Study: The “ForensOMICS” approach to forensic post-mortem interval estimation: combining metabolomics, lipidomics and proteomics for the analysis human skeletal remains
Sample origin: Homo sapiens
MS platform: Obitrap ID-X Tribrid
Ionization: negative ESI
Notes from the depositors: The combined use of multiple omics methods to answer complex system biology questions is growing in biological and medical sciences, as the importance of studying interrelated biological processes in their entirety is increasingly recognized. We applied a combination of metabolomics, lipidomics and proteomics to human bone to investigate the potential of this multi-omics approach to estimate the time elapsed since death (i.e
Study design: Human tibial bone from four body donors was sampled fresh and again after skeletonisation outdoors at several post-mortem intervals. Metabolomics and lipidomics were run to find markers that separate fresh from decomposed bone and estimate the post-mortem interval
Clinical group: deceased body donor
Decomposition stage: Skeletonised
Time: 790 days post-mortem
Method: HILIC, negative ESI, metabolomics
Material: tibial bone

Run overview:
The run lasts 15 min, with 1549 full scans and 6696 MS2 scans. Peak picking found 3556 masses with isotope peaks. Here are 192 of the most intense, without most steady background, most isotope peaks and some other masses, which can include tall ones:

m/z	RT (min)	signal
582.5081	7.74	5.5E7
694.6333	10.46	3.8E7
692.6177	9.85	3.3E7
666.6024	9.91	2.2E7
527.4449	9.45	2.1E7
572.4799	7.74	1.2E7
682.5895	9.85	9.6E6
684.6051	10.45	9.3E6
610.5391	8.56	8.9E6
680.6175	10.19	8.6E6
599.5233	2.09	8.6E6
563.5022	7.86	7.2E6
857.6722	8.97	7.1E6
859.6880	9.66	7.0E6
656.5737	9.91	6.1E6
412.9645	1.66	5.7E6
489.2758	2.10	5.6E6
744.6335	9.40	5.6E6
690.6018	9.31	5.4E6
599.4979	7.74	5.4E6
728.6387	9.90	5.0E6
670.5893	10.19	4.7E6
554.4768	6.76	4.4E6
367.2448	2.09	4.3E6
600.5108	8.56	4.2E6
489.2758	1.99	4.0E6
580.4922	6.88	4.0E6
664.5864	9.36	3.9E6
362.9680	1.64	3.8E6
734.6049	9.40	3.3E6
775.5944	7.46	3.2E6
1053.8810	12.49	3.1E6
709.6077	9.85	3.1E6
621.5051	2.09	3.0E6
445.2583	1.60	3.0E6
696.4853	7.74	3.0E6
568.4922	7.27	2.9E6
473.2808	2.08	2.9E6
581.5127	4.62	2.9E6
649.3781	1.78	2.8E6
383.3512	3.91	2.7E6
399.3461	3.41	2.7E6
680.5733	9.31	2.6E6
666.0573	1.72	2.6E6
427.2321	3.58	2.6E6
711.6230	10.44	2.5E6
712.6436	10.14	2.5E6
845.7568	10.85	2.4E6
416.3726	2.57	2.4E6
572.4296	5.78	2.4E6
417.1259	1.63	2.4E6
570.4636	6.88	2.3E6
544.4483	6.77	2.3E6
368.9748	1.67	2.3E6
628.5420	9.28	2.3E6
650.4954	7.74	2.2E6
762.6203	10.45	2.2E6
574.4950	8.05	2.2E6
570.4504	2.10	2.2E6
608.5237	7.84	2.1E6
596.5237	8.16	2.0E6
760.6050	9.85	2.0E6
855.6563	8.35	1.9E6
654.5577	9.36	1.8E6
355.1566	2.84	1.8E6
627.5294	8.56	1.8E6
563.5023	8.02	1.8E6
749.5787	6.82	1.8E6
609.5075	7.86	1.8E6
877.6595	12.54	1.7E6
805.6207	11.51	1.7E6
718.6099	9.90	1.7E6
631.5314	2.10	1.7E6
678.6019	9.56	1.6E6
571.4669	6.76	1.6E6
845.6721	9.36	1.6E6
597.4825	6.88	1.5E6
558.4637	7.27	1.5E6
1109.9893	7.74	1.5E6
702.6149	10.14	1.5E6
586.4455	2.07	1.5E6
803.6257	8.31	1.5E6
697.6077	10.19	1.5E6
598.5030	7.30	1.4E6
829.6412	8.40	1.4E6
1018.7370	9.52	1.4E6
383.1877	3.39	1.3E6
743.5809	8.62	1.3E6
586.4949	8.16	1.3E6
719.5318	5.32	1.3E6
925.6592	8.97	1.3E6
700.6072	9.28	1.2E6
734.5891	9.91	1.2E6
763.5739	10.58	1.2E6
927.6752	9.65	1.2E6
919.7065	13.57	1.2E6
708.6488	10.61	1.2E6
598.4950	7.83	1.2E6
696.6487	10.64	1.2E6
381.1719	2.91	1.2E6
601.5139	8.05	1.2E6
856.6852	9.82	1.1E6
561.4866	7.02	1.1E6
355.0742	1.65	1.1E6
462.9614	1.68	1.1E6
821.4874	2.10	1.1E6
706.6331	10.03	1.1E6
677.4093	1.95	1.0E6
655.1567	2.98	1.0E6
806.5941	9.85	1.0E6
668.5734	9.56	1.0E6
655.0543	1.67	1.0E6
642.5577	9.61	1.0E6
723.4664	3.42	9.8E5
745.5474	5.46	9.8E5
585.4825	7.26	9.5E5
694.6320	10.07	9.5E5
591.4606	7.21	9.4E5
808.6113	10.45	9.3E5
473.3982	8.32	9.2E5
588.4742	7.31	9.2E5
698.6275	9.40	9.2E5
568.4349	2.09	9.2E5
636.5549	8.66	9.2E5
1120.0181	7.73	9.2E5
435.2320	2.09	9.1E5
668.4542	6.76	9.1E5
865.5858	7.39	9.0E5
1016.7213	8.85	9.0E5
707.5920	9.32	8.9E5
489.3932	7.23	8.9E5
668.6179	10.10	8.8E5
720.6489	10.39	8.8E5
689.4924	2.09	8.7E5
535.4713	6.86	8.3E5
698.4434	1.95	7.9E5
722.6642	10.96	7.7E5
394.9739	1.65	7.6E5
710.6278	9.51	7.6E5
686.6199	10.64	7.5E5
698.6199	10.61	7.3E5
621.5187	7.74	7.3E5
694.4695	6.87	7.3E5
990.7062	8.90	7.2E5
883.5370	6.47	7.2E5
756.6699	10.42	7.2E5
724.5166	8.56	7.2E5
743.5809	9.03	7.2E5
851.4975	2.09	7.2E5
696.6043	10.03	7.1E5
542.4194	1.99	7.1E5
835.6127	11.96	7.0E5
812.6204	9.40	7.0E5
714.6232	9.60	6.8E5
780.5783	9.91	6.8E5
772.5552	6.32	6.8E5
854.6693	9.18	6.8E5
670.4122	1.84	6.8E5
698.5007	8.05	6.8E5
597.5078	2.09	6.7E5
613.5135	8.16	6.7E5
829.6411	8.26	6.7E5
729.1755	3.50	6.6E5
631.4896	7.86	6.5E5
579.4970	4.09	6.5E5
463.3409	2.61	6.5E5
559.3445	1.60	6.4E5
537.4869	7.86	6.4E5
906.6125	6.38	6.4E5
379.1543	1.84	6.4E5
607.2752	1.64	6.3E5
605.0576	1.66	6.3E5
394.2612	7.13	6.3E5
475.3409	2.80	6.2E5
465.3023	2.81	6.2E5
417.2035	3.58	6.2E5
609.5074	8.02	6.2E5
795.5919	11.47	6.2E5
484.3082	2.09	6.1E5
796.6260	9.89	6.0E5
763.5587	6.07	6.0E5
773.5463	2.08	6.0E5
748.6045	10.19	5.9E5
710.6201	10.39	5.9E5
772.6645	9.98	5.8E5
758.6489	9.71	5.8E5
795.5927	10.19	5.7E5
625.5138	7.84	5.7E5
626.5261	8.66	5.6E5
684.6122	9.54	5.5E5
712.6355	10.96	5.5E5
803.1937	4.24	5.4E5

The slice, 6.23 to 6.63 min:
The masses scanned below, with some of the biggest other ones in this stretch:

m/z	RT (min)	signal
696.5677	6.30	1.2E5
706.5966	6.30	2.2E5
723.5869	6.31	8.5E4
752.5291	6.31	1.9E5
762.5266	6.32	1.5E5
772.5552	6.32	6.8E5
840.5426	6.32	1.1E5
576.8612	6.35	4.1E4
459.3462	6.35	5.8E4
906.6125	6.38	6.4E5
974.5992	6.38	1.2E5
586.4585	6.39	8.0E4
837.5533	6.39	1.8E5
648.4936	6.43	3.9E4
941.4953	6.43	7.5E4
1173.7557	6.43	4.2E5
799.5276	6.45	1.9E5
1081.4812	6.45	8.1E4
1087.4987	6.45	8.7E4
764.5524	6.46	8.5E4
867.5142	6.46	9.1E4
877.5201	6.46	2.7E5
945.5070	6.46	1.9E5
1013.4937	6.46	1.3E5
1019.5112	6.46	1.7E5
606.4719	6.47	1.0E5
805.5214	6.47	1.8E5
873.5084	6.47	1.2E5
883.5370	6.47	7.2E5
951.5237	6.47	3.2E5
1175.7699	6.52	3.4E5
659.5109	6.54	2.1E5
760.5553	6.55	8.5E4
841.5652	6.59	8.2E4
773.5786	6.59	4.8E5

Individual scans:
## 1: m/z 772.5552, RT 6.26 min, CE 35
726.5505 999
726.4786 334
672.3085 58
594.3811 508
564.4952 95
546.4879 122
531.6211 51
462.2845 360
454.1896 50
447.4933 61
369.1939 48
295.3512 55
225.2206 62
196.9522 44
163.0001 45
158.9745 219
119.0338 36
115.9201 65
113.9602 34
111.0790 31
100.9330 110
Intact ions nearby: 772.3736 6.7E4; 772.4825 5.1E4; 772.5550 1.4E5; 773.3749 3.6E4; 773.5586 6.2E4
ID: Composition C42H78NO11-; not identified further.
Peak formulas, by exact mass: 726.5505: C41H76NO9- (CH2O2 lost) | 594.3811: C29H56NO11- | 564.4952: C35H66NO4- | 546.4879: C35H64NO3- | 447.4933: C32H63- | 225.2206: C15H29O-

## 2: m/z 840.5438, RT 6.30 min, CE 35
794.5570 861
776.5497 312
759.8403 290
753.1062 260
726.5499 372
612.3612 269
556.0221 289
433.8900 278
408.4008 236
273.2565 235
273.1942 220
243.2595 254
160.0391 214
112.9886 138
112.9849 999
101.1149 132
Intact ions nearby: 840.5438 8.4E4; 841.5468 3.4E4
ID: Comes out with scan 1, and the two masses fit one molecule, C41H77NO9, as [M+HCOO]- there and [M+HCOO+HCOONa]- here. So this ion is probably C43H79NNaO13-.
Peak formulas, by exact mass: 160.0391: C9H6NO2- | 112.9886: C4HO4- | 112.9849: C2H2NaO4-

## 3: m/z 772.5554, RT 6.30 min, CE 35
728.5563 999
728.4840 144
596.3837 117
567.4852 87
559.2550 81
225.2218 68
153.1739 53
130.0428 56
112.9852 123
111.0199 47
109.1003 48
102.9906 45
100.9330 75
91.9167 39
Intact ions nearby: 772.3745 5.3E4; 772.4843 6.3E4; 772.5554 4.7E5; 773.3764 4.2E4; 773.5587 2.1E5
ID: Composition C42H78NO11-; not identified further. A better scan would help confirm this.

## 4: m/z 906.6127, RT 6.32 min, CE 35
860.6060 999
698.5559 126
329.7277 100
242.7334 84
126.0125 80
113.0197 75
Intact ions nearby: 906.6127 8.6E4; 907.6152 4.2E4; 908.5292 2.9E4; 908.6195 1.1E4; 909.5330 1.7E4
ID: Composition C47H88NO15-; not identified further. Class: Sphingolipids.
Peak formulas, by exact mass: 860.6060: C46H86NO13- (CH2O2 lost) | 698.5559: C40H76NO8-

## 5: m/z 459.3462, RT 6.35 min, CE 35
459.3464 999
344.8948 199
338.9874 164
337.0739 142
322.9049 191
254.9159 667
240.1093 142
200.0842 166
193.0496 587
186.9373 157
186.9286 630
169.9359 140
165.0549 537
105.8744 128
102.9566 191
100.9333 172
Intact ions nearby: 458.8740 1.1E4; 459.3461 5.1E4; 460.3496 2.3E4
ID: Composition C29H47O4-; not identified further. A better scan would help confirm this. Some main peaks are unassigned, so the spectrum may be mixed.

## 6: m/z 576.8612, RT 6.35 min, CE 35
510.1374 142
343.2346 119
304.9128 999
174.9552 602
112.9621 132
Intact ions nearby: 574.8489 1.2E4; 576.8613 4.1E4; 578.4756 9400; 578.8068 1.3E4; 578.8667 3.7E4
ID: Reads as inorganic or metal-containing ion.

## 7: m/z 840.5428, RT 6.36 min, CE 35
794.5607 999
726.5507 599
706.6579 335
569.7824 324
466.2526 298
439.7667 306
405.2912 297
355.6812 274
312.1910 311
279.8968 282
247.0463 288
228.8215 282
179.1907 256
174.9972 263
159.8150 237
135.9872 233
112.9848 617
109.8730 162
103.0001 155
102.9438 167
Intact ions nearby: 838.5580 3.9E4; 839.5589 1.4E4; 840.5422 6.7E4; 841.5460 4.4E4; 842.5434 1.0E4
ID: Elutes with scan 1, and together they fit one molecule, C41H77NO9, as [M+HCOO]- there and [M+HCOO+HCOONa]- here. The ion is then C43H79NNaO13-.

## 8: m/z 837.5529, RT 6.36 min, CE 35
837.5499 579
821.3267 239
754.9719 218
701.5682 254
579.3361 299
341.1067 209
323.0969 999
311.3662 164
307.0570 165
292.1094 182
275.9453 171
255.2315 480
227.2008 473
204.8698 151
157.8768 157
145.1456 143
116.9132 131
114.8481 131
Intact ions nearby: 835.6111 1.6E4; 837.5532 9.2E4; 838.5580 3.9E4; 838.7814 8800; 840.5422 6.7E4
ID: A weak lead: PI 34:0, C43H83O13P, [M-H]-. A better scan would help confirm this.
Peak formulas, by exact mass: 837.5499: C43H82O13P- (precursor) | 311.3662: C22H47- | 255.2315: C16H31O2- | 227.2008: C14H27O2-

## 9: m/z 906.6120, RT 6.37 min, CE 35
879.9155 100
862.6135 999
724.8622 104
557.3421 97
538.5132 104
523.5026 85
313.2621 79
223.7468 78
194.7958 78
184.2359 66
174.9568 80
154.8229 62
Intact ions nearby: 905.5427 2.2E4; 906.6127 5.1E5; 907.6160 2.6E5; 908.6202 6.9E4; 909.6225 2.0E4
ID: Composition C47H88NO15-; not identified further. A better scan would help confirm this.

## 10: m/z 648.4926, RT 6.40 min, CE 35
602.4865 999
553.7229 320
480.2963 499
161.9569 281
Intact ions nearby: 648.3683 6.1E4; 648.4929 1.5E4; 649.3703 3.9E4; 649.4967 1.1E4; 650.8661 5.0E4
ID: Composition C37H66N3O6-; not identified further. A better scan would help confirm this. Some main peaks are unassigned, so the spectrum may be mixed. The spectrum may be mixed.

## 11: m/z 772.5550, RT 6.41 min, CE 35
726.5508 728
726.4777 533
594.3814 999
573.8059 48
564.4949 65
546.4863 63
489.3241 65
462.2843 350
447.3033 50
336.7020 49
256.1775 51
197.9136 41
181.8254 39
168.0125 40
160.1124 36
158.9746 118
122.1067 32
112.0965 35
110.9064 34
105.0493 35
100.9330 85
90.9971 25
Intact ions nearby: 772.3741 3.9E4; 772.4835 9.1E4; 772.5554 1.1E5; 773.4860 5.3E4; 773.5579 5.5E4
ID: Composition C42H78NO11-; not identified further. Class: Sphingolipids.
Peak formulas, by exact mass: 726.5508: C41H76NO9- (CH2O2 lost) | 594.3814: C29H56NO11- | 564.4949: C35H66NO4- | 546.4863: C35H64NO3-

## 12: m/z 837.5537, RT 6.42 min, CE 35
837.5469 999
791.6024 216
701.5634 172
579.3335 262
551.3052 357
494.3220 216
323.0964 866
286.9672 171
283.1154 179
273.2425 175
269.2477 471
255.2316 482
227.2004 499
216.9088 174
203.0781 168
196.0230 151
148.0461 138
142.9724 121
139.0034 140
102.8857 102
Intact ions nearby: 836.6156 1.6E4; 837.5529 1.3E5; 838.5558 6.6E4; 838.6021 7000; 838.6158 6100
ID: A weak lead: PI 34:0, C43H83O13P, [M-H]-. A better scan would help confirm this.
Peak formulas, by exact mass: 837.5469: C43H82O13P- (precursor) | 283.1154: C14H19O6- | 273.2425: C16H33O3- | 269.2477: C17H33O2- | 255.2316: C16H31O2- | 227.2004: C14H27O2-

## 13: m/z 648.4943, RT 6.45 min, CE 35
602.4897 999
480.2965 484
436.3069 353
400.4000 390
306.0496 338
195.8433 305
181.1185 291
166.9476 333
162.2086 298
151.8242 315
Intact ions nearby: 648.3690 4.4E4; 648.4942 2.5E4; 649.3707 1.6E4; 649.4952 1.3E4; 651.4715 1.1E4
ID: Composition C37H66N3O6-; not identified further. A better scan would help confirm this. The spectrum may be mixed.

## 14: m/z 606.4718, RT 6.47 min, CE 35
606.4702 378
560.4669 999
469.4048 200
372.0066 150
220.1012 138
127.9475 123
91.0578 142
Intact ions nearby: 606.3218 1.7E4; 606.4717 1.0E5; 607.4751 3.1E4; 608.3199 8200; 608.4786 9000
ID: Best ion formula, uncertain: C36H64NO6-.
Peak formulas, by exact mass: 606.4702: C36H64NO6- (precursor) | 560.4669: C35H62NO4- (CH2O2 lost) | 469.4048: C32H53O2-

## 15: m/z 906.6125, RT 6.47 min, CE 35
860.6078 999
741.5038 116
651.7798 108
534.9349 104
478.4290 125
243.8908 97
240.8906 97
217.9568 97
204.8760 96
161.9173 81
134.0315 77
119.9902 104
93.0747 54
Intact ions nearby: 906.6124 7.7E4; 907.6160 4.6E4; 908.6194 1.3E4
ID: Best ion formula, uncertain: C47H88NO15-. A better scan would help confirm this.
Peak formulas, by exact mass: 860.6078: C46H86NO13- (CH2O2 lost) | 741.5038: C37H73O14- | 478.4290: C30H56NO3-

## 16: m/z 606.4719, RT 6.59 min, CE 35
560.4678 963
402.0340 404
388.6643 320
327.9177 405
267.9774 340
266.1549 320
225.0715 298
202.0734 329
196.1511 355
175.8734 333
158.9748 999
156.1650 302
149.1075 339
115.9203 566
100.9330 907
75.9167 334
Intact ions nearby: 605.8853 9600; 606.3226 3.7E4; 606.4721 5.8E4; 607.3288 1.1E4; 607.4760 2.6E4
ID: Composition C36H64NO6-; not identified further. A better scan would help confirm this. Some main peaks are unassigned, so the spectrum may be mixed.

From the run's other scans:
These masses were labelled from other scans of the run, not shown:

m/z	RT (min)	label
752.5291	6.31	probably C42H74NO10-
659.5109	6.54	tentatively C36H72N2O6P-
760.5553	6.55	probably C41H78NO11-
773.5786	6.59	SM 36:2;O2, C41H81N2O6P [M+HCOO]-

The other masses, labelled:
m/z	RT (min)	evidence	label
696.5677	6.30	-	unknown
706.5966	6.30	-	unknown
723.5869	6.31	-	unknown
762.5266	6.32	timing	probably [M+Cl]- of the molecule that gives 772.5552 (C41H77NO9)
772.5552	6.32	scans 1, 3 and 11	C42H78NO11-, which with 762.5266 and 840.5426 fits [M+HCOO]- of C41H77NO9
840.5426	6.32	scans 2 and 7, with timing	probably [M+HCOO+HCOONa]- of the molecule that gives 772.5552 (C41H77NO9)
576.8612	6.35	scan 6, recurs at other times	probably an inorganic or metal-containing ion (perhaps background, or a peak's tail)
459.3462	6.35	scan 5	probably C29H47O4- (the spectrum may be mixed)
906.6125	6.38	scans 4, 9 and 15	C47H88NO15-
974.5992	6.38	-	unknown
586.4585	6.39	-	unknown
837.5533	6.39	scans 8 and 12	tentatively PI 34:0, C43H83O13P [M-H]-
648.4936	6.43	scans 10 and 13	probably C37H66N3O6- (the spectrum may be mixed)
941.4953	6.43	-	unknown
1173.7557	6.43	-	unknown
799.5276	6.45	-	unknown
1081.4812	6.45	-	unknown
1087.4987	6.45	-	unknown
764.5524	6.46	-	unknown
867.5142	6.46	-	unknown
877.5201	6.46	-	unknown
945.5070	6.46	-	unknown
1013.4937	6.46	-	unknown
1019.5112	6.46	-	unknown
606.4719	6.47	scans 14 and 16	tentatively C36H64NO6-
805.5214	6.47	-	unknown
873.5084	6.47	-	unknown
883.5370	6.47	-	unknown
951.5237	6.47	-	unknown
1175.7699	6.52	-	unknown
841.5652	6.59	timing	probably [M+HCOO+HCOONa]- of the molecule that gives 773.5786 (SM 36:2;O2)

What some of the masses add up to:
- At 6.32 min, 3 masses probably come from one molecule, C41H77NO9: 772.5552 [M+HCOO]-, 762.5266 [M+Cl]- and 840.5426 [M+HCOO+HCOONa]-.
- At 6.59 min, 2 masses probably come from one molecule, SM 36:2;O2 (C41H81N2O6P): 773.5786 [M+HCOO]- and 841.5652 [M+HCOO+HCOONa]-.